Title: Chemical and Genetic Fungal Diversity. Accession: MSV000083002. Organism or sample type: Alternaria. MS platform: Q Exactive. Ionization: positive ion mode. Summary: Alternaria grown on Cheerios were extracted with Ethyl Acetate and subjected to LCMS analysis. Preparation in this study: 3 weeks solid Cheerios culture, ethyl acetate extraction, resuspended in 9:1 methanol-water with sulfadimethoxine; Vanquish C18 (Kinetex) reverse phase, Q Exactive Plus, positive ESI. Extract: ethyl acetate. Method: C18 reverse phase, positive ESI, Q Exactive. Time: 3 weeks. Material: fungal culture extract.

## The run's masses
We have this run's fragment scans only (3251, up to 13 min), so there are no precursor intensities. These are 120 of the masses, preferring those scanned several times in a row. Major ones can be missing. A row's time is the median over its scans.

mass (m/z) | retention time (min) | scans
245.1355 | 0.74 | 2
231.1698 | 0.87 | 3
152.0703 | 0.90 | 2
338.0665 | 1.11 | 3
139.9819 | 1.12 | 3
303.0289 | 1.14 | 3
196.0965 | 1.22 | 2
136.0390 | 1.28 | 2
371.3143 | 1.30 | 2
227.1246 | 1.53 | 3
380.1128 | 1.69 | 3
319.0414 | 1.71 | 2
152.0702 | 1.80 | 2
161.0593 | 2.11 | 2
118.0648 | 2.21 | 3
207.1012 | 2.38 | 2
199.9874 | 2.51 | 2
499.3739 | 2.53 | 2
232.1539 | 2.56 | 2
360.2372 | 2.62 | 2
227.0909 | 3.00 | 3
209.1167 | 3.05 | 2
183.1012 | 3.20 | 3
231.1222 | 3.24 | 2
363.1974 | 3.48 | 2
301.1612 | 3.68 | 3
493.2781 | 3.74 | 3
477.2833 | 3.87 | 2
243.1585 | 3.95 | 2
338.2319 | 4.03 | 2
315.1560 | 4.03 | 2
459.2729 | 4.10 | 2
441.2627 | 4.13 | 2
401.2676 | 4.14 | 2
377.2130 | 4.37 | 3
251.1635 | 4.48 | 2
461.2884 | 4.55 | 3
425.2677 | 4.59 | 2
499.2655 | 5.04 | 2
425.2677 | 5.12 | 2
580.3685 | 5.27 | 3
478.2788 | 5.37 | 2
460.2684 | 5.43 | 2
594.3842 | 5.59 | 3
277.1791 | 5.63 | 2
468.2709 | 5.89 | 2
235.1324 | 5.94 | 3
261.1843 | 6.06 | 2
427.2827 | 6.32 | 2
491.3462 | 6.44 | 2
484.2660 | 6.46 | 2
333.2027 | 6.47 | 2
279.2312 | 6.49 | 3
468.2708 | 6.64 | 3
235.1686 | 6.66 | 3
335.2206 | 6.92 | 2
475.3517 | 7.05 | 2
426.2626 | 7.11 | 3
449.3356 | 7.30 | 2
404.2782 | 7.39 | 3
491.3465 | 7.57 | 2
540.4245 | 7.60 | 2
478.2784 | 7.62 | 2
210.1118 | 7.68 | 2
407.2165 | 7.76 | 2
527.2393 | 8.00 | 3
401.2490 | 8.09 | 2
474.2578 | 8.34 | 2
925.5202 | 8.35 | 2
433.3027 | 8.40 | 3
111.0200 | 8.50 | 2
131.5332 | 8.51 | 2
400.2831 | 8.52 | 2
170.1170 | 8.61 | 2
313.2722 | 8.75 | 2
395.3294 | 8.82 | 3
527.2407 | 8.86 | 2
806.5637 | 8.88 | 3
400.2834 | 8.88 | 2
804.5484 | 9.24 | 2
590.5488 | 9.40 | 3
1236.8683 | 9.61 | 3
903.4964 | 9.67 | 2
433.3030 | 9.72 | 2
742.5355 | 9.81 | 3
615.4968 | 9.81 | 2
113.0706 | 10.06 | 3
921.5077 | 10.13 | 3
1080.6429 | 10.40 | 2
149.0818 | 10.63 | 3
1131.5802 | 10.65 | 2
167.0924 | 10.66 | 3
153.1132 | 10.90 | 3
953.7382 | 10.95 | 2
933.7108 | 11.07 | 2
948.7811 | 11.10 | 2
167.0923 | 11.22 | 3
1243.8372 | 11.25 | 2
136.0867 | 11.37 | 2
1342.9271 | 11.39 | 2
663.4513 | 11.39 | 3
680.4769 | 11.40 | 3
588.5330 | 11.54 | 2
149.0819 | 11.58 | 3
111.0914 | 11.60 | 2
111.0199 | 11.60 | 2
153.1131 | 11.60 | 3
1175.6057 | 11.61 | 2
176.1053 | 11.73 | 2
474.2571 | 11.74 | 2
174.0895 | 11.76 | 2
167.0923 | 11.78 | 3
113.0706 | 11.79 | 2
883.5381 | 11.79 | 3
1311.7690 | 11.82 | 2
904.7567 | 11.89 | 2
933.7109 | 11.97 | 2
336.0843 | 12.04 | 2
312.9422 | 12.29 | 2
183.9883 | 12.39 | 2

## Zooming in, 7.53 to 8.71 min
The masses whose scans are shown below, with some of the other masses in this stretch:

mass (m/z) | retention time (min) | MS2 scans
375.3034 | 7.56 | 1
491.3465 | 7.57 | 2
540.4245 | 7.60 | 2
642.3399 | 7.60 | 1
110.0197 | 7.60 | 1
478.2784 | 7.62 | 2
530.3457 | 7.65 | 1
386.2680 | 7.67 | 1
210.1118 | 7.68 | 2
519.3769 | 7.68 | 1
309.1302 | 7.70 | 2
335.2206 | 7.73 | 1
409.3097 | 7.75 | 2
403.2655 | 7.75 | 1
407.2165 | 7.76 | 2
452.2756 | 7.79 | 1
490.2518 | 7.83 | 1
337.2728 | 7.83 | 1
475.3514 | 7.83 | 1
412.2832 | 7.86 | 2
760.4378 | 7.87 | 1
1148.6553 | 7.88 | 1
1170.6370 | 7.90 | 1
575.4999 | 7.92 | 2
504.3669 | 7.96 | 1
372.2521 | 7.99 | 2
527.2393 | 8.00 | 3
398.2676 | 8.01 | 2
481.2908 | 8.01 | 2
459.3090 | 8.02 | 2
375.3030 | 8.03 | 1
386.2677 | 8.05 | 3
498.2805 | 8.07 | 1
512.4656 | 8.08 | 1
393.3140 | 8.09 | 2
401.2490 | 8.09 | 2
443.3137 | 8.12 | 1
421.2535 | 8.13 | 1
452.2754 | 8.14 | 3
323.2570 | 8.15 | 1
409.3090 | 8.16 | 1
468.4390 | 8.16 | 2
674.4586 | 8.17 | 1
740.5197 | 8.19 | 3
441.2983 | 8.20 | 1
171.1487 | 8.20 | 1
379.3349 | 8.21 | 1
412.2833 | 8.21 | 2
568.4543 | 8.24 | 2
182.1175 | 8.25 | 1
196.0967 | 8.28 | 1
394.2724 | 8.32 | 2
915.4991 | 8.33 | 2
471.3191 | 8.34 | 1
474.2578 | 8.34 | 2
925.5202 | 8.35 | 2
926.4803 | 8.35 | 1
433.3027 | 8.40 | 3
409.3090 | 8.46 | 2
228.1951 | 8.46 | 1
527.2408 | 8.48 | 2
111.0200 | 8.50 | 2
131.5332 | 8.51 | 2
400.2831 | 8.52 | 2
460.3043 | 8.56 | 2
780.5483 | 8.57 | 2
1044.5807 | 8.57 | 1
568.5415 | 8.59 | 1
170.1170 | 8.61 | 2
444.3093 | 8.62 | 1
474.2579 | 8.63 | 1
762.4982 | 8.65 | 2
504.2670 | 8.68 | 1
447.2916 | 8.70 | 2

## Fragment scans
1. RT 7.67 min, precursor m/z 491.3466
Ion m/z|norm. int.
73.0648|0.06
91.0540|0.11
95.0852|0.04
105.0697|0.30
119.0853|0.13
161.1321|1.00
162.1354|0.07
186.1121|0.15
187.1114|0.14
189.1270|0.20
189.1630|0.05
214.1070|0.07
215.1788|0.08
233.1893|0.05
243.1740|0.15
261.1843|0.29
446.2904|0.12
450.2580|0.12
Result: Formula candidates: C28H47N2O5+, score 0.79. Under C28H47N2O5+: fragment formulas: 446.2904 C26H40NO5+, 261.1843 C17H25O2+, 243.1740 C17H23O+, 233.1893 C16H25O+, 215.1788 C16H23+, 214.1070 C10H16NO4+, 189.1630 C14H21+, 189.1270 C13H17O+, 187.1114 C13H15O+, 186.1121 C9H16NO3+, 161.1321 C12H17+, 119.0853 C9H11+, 105.0697 C8H9+, 95.0852 C7H11+, 91.0540 C7H7+, 73.0648 C4H9O+. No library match.

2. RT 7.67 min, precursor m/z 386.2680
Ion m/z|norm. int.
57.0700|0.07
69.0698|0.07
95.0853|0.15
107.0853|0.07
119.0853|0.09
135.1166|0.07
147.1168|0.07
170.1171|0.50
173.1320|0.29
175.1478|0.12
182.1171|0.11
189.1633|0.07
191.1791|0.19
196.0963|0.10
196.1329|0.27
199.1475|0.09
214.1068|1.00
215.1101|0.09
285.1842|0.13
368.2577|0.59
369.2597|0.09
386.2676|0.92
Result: Likely formula C24H35NO3 ([M+H]+, ion C24H36NO3+). Confidence 0.90.
Fragment ions:
57.0700 C4H9+
69.0698 C5H9+
95.0853 C7H11+
107.0853 C8H11+
119.0853 C9H11+
135.1166 C10H15+
147.1168 C11H15+
170.1171 C9H16NO2+
173.1320 C13H17+
175.1478 C13H19+
182.1171 C10H16NO2+
189.1633 C14H21+ loss of C10H15NO3
191.1791 C14H23+ loss of C10H13NO3
196.0963 C10H14NO3+ loss of C14H22
196.1329 C11H18NO2+ loss of C13H18O
199.1475 C15H19+ loss of C9H17NO3
285.1842 C19H25O2+ loss of C5H11NO
368.2577 C24H34NO2+ loss of H2O
386.2676 precursor

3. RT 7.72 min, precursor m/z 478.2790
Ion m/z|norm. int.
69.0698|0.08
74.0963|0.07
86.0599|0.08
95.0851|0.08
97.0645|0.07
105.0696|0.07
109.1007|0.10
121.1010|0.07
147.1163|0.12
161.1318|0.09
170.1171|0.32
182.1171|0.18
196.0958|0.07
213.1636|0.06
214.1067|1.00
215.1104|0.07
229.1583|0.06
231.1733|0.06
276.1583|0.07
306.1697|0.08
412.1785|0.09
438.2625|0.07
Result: Formula candidates: C26H40NO7+, score 0.74. Under C26H40NO7+: fragments: 306.1697 C17H24NO4+, 276.1583 C16H22NO3+, 231.1733 C16H23O+, 229.1583 C16H21O+, 214.1067 C10H16NO4+, 213.1636 C16H21+, 196.0958 C10H14NO3+, 182.1171 C10H16NO2+, 170.1171 C9H16NO2+, 161.1318 C12H17+, 147.1163 C11H15+, 121.1010 C9H13+, 109.1007 C8H13+, 105.0696 C8H9+, 97.0645 C6H9O+, 95.0851 C7H11+, 86.0599 C4H8NO+, 74.0963 C4H12N+, 69.0698 C5H9+. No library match.

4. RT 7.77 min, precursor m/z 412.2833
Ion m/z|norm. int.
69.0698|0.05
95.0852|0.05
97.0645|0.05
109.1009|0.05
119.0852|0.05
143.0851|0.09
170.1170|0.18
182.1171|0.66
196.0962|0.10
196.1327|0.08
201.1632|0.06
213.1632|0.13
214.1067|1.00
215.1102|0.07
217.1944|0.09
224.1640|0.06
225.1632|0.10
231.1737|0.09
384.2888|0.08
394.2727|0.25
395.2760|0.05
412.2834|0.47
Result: Ion formula C26H38NO3+; adduct and structure open. Confidence 0.99.
Fragment ions:
69.0698 C5H9+
95.0852 C7H11+
97.0645 C6H9O+
109.1009 C8H13+
119.0852 C9H11+
143.0851 C11H11+
170.1170 C9H16NO2+
182.1171 C10H16NO2+
196.0962 C10H14NO3+
196.1327 C11H18NO2+
201.1632 C15H21+
213.1632 C16H21+ loss of C10H17NO3
217.1944 C16H25+ loss of C10H13NO3
224.1640 C13H22NO2+ loss of C13H16O
225.1632 C17H21+ loss of C9H17NO3
231.1737 C16H23O+ loss of C10H15NO2
384.2888 C25H38NO2+ loss of CO
394.2727 C26H36NO2+ loss of H2O
412.2834 precursor

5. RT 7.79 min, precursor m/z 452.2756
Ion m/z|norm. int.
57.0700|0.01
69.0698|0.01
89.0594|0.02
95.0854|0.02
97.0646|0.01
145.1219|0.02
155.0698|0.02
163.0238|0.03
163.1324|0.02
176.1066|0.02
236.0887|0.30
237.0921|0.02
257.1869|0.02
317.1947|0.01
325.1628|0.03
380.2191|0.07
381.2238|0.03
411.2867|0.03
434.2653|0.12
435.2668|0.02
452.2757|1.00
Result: Likely Antibiotic PF 1052, CCC(C)C1C(=O)C(=C(O)C2C3C(C)CC(C)CC3C=CC2C2(C)OC2C)C(=O)N1C or a close isomer (C26H39NO4, [M+Na]+). Confidence 0.77.
Fragment ions:
57.0700 C4H9+
69.0698 C5H9+
95.0854 C7H11+
97.0646 C6H9O+
145.1219 C8H17O2+
155.0698 C8H11O3+
163.1324 C8H19O3+
176.1066 C11H14NO+
236.0887 C10H15NNaO4+
257.1869 C16H26NaO+ loss of C10H13NO3
380.2191 C22H31NNaO3+ loss of C4H8O
434.2653 C26H37NNaO3+ loss of H2O
452.2757 precursor
Chance of each structure for C26H39NO4 [M+Na]+:
Antibiotic PF 1052, CCC(C)C1C(=O)C(=C(O)C2C3C(C)CC(C)CC3C=CC2C2(C)OC2C)C(=O)N1C 27%
C=C(C(C)O)C1C=CC2CC(C)CC(C)C2C1C(O)=C1C(=O)C(C(C)CC)N(C)C1=O 4%
other 69%

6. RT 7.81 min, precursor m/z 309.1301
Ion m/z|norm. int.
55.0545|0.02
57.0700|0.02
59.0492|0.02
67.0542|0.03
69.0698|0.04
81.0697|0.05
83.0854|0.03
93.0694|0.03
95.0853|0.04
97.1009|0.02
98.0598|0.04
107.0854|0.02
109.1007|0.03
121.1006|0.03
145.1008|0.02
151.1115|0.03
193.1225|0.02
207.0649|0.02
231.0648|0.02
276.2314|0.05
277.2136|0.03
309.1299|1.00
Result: Likely formula C14H22O6 ([M+Na]+, ion C14H22NaO6+). Confidence 0.72.
Fragment ions:
55.0545 C4H7+
57.0700 C4H9+
59.0492 C3H7O+
67.0542 C5H7+
69.0698 C5H9+
81.0697 C6H9+
83.0854 C6H11+
93.0694 C7H9+
95.0853 C7H11+
97.1009 C7H13+
107.0854 C8H11+
109.1007 C8H13+
121.1006 C9H13+ loss of C5H9NaO6
145.1008 C11H13+
151.1115 C10H15O+ loss of C4H7NaO5
193.1225 C12H17O2+ loss of C2H5NaO4
207.0649 C11H11O4+
309.1299 precursor

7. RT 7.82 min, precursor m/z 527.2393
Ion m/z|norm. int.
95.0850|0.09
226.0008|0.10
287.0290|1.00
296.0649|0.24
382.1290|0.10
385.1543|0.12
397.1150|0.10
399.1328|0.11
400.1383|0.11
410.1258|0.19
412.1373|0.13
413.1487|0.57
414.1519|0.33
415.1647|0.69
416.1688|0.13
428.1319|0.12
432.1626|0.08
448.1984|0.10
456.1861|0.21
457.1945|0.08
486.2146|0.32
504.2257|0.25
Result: Small ions: 95.0850 C7H11+. No formula scored well. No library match.

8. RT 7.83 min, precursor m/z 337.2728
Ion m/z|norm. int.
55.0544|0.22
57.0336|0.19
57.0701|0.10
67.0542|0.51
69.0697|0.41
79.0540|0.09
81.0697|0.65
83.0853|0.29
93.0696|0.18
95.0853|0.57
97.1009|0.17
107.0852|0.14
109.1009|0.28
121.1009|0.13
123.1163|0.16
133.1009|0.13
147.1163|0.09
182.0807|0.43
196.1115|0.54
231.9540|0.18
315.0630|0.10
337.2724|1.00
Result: Probably MG 18:2, C21H38O4, as [M+H-H2O]+. Confidence 0.79.
Fragment ions:
55.0544 C4H7+
57.0336 C3H5O+
57.0701 C4H9+
67.0542 C5H7+
69.0697 C5H9+
79.0540 C6H7+
81.0697 C6H9+
83.0853 C6H11+
93.0696 C7H9+
95.0853 C7H11+
97.1009 C7H13+
107.0852 C8H11+
109.1009 C8H13+
121.1009 C9H13+
123.1163 C9H15+
133.1009 C10H13+
147.1163 C11H15+ loss of C10H22O3
337.2724 precursor

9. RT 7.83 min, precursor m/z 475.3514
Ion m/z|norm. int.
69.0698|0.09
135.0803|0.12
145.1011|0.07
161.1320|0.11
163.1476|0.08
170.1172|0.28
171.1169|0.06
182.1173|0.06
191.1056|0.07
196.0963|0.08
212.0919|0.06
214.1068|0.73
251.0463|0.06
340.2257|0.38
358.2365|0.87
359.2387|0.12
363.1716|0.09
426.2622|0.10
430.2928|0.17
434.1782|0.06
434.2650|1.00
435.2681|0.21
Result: Best ion formula, uncertain: C28H47N2O4+. This ion alone may not settle the call. Confidence 0.85.
Fragment ions:
69.0698 C5H9+
135.0803 C9H11O+
145.1011 C11H13+
161.1320 C12H17+
163.1476 C12H19+
170.1172 C9H16NO2+
171.1169 C13H15+
182.1173 C10H16NO2+
191.1056 C12H15O2+
196.0963 C10H14NO3+
212.0919 C10H14NO4+
214.1068 C10H16NO4+
358.2365 C22H32NO3+ loss of C6H15NO
430.2928 C26H40NO4+ loss of C2H7N

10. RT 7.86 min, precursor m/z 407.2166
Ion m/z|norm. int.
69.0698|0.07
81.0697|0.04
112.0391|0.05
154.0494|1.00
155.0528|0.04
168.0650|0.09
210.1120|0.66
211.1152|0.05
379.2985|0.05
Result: Formula candidates: C21H31N2O6+, score 0.54. Under C21H31N2O6+: fragments: 210.1120 C11H16NO3+, 168.0650 C8H10NO3+, 154.0494 C7H8NO3+, 112.0391 C5H6NO2+, 81.0697 C6H9+, 69.0698 C5H9+. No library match.

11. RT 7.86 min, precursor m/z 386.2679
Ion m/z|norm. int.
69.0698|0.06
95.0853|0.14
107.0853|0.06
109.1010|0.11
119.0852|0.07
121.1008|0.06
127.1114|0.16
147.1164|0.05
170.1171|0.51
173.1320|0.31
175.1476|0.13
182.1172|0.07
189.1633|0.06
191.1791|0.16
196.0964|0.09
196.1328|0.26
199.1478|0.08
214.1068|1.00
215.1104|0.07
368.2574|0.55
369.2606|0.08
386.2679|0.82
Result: Likely formula C24H35NO3 ([M+H]+, ion C24H36NO3+). Confidence 0.91.
Fragment ions:
69.0698 C5H9+
95.0853 C7H11+
107.0853 C8H11+
109.1010 C8H13+
119.0852 C9H11+
121.1008 C9H13+
127.1114 C8H15O+
147.1164 C11H15+
170.1171 C9H16NO2+
173.1320 C13H17+
175.1476 C13H19+
182.1172 C10H16NO2+
189.1633 C14H21+ loss of C10H15NO3
191.1791 C14H23+ loss of C10H13NO3
196.0964 C10H14NO3+ loss of C14H22
196.1328 C11H18NO2+ loss of C13H18O
199.1478 C15H19+ loss of C9H17NO3
368.2574 C24H34NO2+ loss of H2O
386.2679 precursor

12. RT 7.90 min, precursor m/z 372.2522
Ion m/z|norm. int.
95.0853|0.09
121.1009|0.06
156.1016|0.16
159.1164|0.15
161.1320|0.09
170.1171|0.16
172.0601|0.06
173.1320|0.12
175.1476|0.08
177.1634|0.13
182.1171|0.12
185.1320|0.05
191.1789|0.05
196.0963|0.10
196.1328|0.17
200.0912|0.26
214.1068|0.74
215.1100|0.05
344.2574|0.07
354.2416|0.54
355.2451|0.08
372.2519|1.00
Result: Likely formula C23H33NO3 ([M+H]+, ion C23H34NO3+). A better scan would help confirm this. Confidence 0.80.
Fragment ions:
95.0853 C7H11+
121.1009 C9H13+
156.1016 C8H14NO2+
159.1164 C12H15+
161.1320 C12H17+
170.1171 C9H16NO2+
173.1320 C13H17+ loss of C10H17NO3
175.1476 C13H19+ loss of C10H15NO3
177.1634 C13H21+ loss of C10H13NO3
182.1171 C10H16NO2+ loss of C13H18O
185.1320 C14H17+ loss of C9H17NO3
191.1789 C14H23+ loss of C9H11NO3
196.0963 C10H14NO3+ loss of C13H20
196.1328 C11H18NO2+ loss of C12H16O
344.2574 C22H34NO2+ loss of CO
354.2416 C23H32NO2+ loss of H2O
372.2519 precursor

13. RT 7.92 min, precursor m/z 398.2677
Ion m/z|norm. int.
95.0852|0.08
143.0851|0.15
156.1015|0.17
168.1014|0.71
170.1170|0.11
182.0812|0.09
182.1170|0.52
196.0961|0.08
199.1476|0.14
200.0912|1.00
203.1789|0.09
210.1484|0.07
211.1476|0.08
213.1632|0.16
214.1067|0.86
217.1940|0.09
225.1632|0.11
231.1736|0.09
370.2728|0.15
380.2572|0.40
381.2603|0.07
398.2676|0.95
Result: Best ion formula, uncertain: C25H36NO3+. Confidence 0.59.
Fragment ions:
95.0852 C7H11+
143.0851 C11H11+
156.1015 C8H14NO2+
168.1014 C9H14NO2+
170.1170 C9H16NO2+
182.0812 C9H12NO3+
182.1170 C10H16NO2+
196.0961 C10H14NO3+
199.1476 C15H19+ loss of C10H17NO3
203.1789 C15H23+ loss of C10H13NO3
210.1484 C12H20NO2+ loss of C13H16O
211.1476 C16H19+ loss of C9H17NO3
213.1632 C16H21+ loss of C9H15NO3
217.1940 C16H25+ loss of C9H11NO3
225.1632 C17H21+ loss of C8H15NO3
231.1736 C16H23O+ loss of C9H13NO2
370.2728 C24H36NO2+ loss of CO
380.2572 C25H34NO2+ loss of H2O
398.2676 precursor
Chance of each structure:
CC1CC(C)C2C(C=CC(C3(C)OC3C)C2C(=O)C2=C(O)C(C(C)C)N(C)C2=O)C1 as [M+H-H2O]+ 14%
CC=C(C)C1C(C)=CC2C=CCC(C)C2C1C(O)=C1C(=O)C(C(C)C)N(C)C1=O as [M+H]+ (in silico) 4%
other 82%

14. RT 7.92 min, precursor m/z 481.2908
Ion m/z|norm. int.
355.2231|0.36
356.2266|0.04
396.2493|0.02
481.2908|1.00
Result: Likely formula C28H42O5 ([M+Na]+, ion C28H42NaO5+). Confidence 0.84. Likely class: Prenol lipids.
Fragment ions:
355.2231 C21H32NaO3+ loss of C7H10O2
481.2908 precursor

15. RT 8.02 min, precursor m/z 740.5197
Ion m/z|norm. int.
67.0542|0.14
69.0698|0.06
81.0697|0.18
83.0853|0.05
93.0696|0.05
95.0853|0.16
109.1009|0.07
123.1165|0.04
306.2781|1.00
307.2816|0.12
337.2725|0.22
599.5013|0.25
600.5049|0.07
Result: Likely formula C41H74NO8P ([M+H]+, ion C41H75NO8P+). Confidence 0.99. Likely class: Glycerophospholipids.
Fragment ions:
67.0542 C5H7+
69.0698 C5H9+
81.0697 C6H9+
83.0853 C6H11+
93.0696 C7H9+
95.0853 C7H11+
109.1009 C8H13+
123.1165 C9H15+
306.2781 C20H36NO+
337.2725 C21H37O3+
599.5013 C39H67O4+ loss of C2H8NO4P

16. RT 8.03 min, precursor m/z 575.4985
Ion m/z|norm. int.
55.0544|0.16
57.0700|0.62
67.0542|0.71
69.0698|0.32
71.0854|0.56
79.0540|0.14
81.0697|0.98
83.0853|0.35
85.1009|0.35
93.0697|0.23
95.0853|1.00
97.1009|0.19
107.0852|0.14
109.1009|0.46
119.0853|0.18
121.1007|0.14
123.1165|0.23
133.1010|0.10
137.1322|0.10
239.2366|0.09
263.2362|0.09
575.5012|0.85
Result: Small ions: 137.1322 C10H17+, 133.1010 C10H13+, 123.1165 C9H15+, 121.1007 C9H13+, 119.0853 C9H11+, 109.1009 C8H13+, 107.0852 C8H11+, 97.1009 C7H13+, 95.0853 C7H11+, 93.0697 C7H9+, 85.1009 C6H13+, 83.0853 C6H11+, 81.0697 C6H9+, 79.0540 C6H7+, 71.0854 C5H11+, 69.0698 C5H9+, 67.0542 C5H7+, 57.0700 C4H9+, 55.0544 C4H7+. Formula candidates: C32H67N2O6+, score 0.17. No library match.

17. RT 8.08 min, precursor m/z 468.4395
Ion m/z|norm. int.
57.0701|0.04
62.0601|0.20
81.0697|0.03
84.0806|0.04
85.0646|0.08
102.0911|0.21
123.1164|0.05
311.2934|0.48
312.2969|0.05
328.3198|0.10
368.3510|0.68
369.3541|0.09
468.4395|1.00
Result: Likely CCCCCCCCCCCCCCCCCC(=O)OCCN1C(C)(C)CC(O)CC1(C)C or a close isomer (C29H57NO3, [M+H]+). Confidence 0.71.
Fragment ions:
57.0701 C4H9+
62.0601 C2H8NO+
81.0697 C6H9+
84.0806 C5H10N+
85.0646 C5H9O+
102.0911 C5H12NO+
123.1164 C9H15+
311.2934 C20H39O2+ loss of C9H19NO
328.3198 C20H42NO2+ loss of C9H16O
368.3510 C23H46NO2+ loss of C6H12O
468.4395 precursor

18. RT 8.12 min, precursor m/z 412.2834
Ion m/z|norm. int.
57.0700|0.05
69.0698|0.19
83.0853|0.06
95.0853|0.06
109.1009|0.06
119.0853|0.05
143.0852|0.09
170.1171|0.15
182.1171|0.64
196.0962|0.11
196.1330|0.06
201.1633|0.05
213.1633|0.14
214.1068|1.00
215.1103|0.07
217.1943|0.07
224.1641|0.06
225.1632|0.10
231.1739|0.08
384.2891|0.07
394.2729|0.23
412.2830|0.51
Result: Ion formula C26H38NO3+; adduct and structure open. Confidence 0.99. Likely class: Prenol lipids.
Fragment ions:
57.0700 C4H9+
69.0698 C5H9+
83.0853 C6H11+
95.0853 C7H11+
109.1009 C8H13+
119.0853 C9H11+
143.0852 C11H11+
170.1171 C9H16NO2+
182.1171 C10H16NO2+
196.0962 C10H14NO3+
196.1330 C11H18NO2+
201.1633 C15H21+
213.1633 C16H21+ loss of C10H17NO3
217.1943 C16H25+ loss of C10H13NO3
224.1641 C13H22NO2+ loss of C13H16O
225.1632 C17H21+ loss of C9H17NO3
231.1739 C16H23O+ loss of C10H15NO2
384.2891 C25H38NO2+ loss of CO
394.2729 C26H36NO2+ loss of H2O
412.2830 precursor

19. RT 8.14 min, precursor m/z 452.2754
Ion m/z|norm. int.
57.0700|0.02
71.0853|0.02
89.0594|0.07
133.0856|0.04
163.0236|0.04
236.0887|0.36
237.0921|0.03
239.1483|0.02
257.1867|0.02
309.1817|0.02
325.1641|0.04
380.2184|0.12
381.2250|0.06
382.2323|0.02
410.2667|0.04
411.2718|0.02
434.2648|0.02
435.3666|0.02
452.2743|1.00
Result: [M+Na]+ of C26H39NO4; a weak lead is Antibiotic PF 1052, CCC(C)C1C(=O)C(=C(O)C2C3C(C)CC(C)CC3C=CC2C2(C)OC2C)C(=O)N1C or something close to it. A better scan would help confirm this. Confidence 0.58.
Fragment ions:
57.0700 C4H9+
71.0853 C5H11+
163.0236 C6H6NNaO3+•
236.0887 C10H15NNaO4+
257.1867 C16H26NaO+ loss of C10H13NO3
309.1817 C19H26NaO2+ loss of C7H13NO2
325.1641 C18H24NNaO3+•
380.2184 C22H31NNaO3+ loss of C4H8O
434.2648 C26H37NNaO3+ loss of H2O
452.2743 precursor

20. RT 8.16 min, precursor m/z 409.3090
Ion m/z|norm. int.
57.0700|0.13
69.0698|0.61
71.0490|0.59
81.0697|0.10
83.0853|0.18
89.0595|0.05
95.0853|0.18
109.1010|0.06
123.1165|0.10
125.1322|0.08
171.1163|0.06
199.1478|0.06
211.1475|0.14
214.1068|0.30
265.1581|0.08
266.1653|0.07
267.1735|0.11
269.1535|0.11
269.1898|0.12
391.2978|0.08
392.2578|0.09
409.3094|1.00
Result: Ion formula C28H41O2+; adduct and structure open. Confidence 0.96.
Fragment ions:
57.0700 C4H9+
69.0698 C5H9+
71.0490 C4H7O+
81.0697 C6H9+
83.0853 C6H11+
95.0853 C7H11+
109.1010 C8H13+
123.1165 C9H15+
125.1322 C9H17+
171.1163 C13H15+
199.1478 C15H19+
211.1475 C16H19+ loss of C12H22O2
265.1581 C19H21O+ loss of C9H20O
266.1653 C19H22O+•
267.1735 C19H23O+ loss of C9H18O
269.1535 C18H21O2+ loss of C10H20
269.1898 C19H25O+ loss of C9H16O
391.2978 C28H39O+ loss of H2O
409.3094 precursor

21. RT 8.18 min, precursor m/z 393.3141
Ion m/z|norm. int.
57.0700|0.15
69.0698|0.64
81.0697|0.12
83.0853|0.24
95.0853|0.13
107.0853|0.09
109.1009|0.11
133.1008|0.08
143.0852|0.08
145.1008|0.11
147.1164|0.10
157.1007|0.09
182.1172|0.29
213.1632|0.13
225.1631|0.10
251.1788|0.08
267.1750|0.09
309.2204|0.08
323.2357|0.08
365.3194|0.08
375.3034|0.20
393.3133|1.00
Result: Ion formula C28H41O+; adduct and structure open. A better scan would help confirm this. Confidence 0.95.
Fragment ions:
57.0700 C4H9+
69.0698 C5H9+
81.0697 C6H9+
83.0853 C6H11+
95.0853 C7H11+
107.0853 C8H11+
109.1009 C8H13+
133.1008 C10H13+
143.0852 C11H11+
145.1008 C11H13+
147.1164 C11H15+
157.1007 C12H13+
213.1632 C16H21+ loss of C12H20O
225.1631 C17H21+ loss of C11H20O
251.1788 C19H23+ loss of C9H18O
309.2204 C22H29O+ loss of C6H12
323.2357 C23H31O+ loss of C5H10
365.3194 C27H41+ loss of CO
375.3034 C28H39+ loss of H2O
393.3133 precursor

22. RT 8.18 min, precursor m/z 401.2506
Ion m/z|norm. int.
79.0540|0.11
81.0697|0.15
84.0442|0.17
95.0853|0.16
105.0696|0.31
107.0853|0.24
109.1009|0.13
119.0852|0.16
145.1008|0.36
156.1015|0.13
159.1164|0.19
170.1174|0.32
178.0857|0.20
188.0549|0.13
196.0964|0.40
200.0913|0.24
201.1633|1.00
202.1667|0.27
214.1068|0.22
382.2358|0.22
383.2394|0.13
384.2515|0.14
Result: Likely formula C24H33NO4 ([M+H]+, ion C24H34NO4+). What was isolated is the M+1 isotope of that ion. Confidence 0.76.

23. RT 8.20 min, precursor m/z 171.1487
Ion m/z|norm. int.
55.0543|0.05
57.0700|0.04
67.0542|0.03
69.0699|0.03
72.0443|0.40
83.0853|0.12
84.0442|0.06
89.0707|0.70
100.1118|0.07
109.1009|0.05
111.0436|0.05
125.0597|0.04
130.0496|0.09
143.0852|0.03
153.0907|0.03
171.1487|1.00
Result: Likely formula C9H18N2O ([M+H]+, ion C9H19N2O+). Confidence 0.94.
Fragment ions:
55.0543 C4H7+ loss of C5H12N2O
57.0700 C4H9+ loss of C5H10N2O
67.0542 C5H7+ loss of C4H12N2O
69.0699 C5H9+ loss of C4H10N2O
72.0443 C3H6NO+ loss of C6H13N
83.0853 C6H11+ loss of C3H8N2O
84.0442 C4H6NO+ loss of C5H13N
89.0707 C3H9N2O+ loss of C6H10
100.1118 C6H14N+ loss of C3H5NO
109.1009 C8H13+ loss of CH6N2O
171.1487 precursor
Chance of each structure for C9H18N2O [M+H]+:
3-Cyclohexyl-1,1-dimethylurea, CN(C)C(=O)NC1CCCCC1 14%
other 86%

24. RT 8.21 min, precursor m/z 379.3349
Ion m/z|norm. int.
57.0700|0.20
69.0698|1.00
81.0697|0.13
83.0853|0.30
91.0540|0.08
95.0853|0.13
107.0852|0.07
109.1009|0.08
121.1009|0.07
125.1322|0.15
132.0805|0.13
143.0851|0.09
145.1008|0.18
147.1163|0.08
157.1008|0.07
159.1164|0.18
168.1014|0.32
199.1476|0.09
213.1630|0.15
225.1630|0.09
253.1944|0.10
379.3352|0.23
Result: Ion formula C28H43+; adduct and structure open. Confidence 1.00.
Fragment ions:
57.0700 C4H9+
69.0698 C5H9+
81.0697 C6H9+
83.0853 C6H11+
91.0540 C7H7+
95.0853 C7H11+
107.0852 C8H11+
109.1009 C8H13+
121.1009 C9H13+
125.1322 C9H17+
143.0851 C11H11+
145.1008 C11H13+
147.1163 C11H15+
157.1008 C12H13+
159.1164 C12H15+
199.1476 C15H19+ loss of C13H24
213.1630 C16H21+ loss of C12H22
225.1630 C17H21+ loss of C11H22
253.1944 C19H25+ loss of C9H18
379.3352 precursor
Chance of each structure:
Ergosterol, CC(C)C(C)C=CC(C)C1CCC2C3=CC=C4CC(O)CCC4(C)C3CCC21C as [M+H-H2O]+ 26%
CC(C)C(C)C=CC(C)C1CCC2C3C(O)C=C4CC(O)CCC4(C)C3CCC12C as [M+H-2H2O]+ 8%
CC1=C(C=CC2=CCCC3(C)C2CCC3C(C)C=CC(C)C(C)C)CC(O)CC1 as [M+H-H2O]+ 4%
ergosta-7,22-diene-3beta,6beta-diol, CC(C)C(C)C=CC(C)C1CCC2C3=CC(O)C4CC(O)CCC4(C)C3CCC21C as [M+H-2H2O]+ 3%
other 59%

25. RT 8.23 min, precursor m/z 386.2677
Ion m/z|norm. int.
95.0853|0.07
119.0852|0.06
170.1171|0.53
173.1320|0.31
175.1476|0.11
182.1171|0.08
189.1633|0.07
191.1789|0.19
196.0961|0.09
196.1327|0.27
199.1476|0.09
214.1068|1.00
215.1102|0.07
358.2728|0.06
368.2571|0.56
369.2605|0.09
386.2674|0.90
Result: Likely formula C24H35NO3 ([M+H]+, ion C24H36NO3+). Confidence 0.92.
Fragment ions:
95.0853 C7H11+
119.0852 C9H11+
170.1171 C9H16NO2+
173.1320 C13H17+
175.1476 C13H19+
182.1171 C10H16NO2+
189.1633 C14H21+ loss of C10H15NO3
191.1789 C14H23+ loss of C10H13NO3
196.0961 C10H14NO3+ loss of C14H22
196.1327 C11H18NO2+ loss of C13H18O
199.1476 C15H19+ loss of C9H17NO3
358.2728 C23H36NO2+ loss of CO
368.2571 C24H34NO2+ loss of H2O
386.2674 precursor

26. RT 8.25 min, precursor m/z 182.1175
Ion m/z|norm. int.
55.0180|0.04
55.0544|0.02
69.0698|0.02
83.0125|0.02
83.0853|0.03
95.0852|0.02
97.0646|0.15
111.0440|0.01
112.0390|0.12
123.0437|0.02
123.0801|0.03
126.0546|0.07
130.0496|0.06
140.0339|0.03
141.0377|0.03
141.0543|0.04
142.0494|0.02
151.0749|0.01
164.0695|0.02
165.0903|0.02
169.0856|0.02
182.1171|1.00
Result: Ion formula C10H16NO2+; adduct and structure open. Confidence 0.96.
Fragment ions:
55.0180 C3H3O+ loss of C7H13NO
55.0544 C4H7+ loss of C6H9NO2
69.0698 C5H9+ loss of C5H7NO2
83.0125 C4H3O2+ loss of C6H13N
83.0853 C6H11+ loss of C4H5NO2
95.0852 C7H11+ loss of C3H5NO2
97.0646 C6H9O+ loss of C4H7NO
111.0440 C6H7O2+ loss of C4H9N
112.0390 C5H6NO2+ loss of C5H10
123.0437 C7H7O2+ loss of C3H9N
123.0801 C8H11O+ loss of C2H5NO
126.0546 C6H8NO2+ loss of C4H8
151.0749 C9H11O2+ loss of CH5N
165.0903 C10H13O2+ loss of NH3
182.1171 precursor

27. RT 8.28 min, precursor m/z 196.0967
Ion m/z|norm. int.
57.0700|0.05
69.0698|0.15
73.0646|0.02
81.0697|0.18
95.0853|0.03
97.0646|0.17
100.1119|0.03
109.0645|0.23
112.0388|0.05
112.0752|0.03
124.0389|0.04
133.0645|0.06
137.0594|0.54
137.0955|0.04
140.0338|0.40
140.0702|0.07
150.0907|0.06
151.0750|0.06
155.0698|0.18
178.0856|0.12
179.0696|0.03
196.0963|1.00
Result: Ion formula C10H14NO3+; adduct and structure open. Confidence 0.99.
Fragment ions:
57.0700 C4H9+ loss of C6H5NO3
69.0698 C5H9+ loss of C5H5NO3
73.0646 C4H9O+ loss of C6H5NO2
81.0697 C6H9+ loss of C4H5NO3
95.0853 C7H11+ loss of C3H3NO3
97.0646 C6H9O+ loss of C4H5NO2
109.0645 C7H9O+ loss of C3H5NO2
112.0388 C5H6NO2+ loss of C5H8O
112.0752 C6H10NO+ loss of C4H4O2
124.0389 C6H6NO2+ loss of C4H8O
133.0645 C9H9O+ loss of CH5NO2
137.0594 C8H9O2+ loss of C2H5NO
137.0955 C9H13O+ loss of CHNO2
140.0338 C6H6NO3+ loss of C4H8
140.0702 C7H10NO2+ loss of C3H4O
150.0907 C9H12NO+ loss of CH2O2
151.0750 C9H11O2+ loss of CH3NO
155.0698 C8H11O3+ loss of C2H3N
178.0856 C10H12NO2+ loss of H2O
179.0696 C10H11O3+ loss of NH3
196.0963 precursor

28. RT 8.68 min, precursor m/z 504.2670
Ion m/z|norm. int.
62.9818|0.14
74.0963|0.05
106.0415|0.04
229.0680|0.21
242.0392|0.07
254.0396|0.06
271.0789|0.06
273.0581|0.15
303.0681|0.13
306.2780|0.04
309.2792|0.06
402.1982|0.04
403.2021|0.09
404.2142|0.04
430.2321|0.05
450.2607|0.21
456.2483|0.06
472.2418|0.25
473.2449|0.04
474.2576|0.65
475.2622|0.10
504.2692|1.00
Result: Mass differences fit CH2O to 474.2576, CH4O to 472.2418. Small ions: 74.0963 C4H12N+. Formula candidates: C22H44NNaO8P+, score 0.18. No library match.

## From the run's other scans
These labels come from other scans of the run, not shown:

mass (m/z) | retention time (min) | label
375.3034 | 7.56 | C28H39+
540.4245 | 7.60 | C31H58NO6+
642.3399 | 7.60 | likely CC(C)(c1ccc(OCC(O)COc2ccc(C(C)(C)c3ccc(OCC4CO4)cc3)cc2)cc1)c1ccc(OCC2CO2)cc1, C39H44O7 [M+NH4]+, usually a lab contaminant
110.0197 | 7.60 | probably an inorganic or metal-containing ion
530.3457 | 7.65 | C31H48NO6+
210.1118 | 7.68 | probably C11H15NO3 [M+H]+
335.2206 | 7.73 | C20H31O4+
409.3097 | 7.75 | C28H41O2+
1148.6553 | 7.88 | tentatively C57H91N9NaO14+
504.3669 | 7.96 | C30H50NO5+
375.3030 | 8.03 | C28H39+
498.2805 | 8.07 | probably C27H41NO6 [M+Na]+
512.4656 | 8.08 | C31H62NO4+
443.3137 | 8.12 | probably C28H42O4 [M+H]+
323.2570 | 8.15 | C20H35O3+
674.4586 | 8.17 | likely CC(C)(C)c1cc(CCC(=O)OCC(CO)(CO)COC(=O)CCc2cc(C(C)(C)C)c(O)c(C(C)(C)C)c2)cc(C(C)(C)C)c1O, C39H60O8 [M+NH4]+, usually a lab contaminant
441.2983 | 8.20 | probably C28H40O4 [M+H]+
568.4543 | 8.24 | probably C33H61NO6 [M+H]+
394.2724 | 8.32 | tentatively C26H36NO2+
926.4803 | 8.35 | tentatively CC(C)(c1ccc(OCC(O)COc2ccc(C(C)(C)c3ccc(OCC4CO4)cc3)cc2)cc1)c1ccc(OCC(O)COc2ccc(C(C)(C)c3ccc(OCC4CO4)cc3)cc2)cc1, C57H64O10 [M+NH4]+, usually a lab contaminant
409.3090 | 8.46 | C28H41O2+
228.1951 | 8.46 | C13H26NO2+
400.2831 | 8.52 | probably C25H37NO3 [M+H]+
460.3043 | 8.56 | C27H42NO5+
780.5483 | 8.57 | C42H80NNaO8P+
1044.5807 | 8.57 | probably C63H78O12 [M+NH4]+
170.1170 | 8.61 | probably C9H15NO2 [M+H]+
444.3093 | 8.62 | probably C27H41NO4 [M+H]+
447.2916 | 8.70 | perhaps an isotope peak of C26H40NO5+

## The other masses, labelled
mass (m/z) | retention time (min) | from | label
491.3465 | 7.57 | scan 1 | not assigned
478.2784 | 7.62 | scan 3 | not assigned
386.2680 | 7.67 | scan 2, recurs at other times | probably C24H35NO3 [M+H]+ (perhaps background, or a peak's tail)
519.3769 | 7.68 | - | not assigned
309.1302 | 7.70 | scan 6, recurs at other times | probably C14H22O6 [M+Na]+ (perhaps background, or a peak's tail)
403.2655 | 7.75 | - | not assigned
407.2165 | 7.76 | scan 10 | not assigned
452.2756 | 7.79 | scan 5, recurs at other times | likely Antibiotic PF 1052 or an isomer, C26H39NO4 [M+Na]+ (perhaps background, or a peak's tail)
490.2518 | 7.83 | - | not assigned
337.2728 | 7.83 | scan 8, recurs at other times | likely MG 18:2, C21H38O4 [M+H-H2O]+ (perhaps background, or a peak's tail)
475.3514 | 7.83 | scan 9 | tentatively C28H47N2O4+
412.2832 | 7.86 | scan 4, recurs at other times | C26H38NO3+ (perhaps background, or a peak's tail)
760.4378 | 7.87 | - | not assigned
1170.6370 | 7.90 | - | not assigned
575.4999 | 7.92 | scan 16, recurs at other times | not assigned (perhaps background, or a peak's tail)
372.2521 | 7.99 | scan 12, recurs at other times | probably C23H33NO3 [M+H]+ (perhaps background, or a peak's tail)
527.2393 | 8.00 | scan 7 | not assigned
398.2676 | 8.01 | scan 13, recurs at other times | tentatively C25H36NO3+ (perhaps background, or a peak's tail)
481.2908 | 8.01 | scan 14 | probably C28H42O5 [M+Na]+
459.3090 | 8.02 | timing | probably [M+H]+ of the molecule that gives 481.2908 (C28H42O5)
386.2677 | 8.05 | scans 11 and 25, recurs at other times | probably C24H35NO3 [M+H]+ (perhaps background, or a peak's tail)
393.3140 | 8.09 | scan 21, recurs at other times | probably C28H41O+ (perhaps background, or a peak's tail)
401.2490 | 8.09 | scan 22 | perhaps an isotope peak of C24H34NO4+
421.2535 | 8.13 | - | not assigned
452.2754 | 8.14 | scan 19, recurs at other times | tentatively Antibiotic PF 1052 or an isomer, C26H39NO4 [M+Na]+ (perhaps background, or a peak's tail)
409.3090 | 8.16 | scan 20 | C28H41O2+
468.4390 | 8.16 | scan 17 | likely CCCCCCCCCCCCCCCCCC(=O)OCCN1C(C)(C)CC(O)CC1(C)C or an isomer, C29H57NO3 [M+H]+, usually a lab contaminant
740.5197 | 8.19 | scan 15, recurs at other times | probably C41H74NO8P [M+H]+ (perhaps background, or a peak's tail)
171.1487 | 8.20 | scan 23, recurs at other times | probably C9H18N2O [M+H]+ (perhaps background, or a peak's tail)
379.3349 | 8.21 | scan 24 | C28H43+
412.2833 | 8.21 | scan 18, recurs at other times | C26H38NO3+ (perhaps background, or a peak's tail)
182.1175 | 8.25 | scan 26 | C10H16NO2+
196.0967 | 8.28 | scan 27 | C10H14NO3+
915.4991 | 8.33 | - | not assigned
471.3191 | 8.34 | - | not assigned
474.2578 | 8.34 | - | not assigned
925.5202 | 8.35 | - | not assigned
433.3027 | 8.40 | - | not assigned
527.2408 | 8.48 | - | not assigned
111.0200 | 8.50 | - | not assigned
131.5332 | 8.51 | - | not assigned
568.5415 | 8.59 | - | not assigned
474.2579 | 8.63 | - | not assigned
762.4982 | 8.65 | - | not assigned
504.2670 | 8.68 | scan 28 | not assigned

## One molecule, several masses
- At 8.01 min, 2 masses probably come from one molecule, C28H42O5: 481.2908 [M+Na]+ and 459.3090 [M+H]+.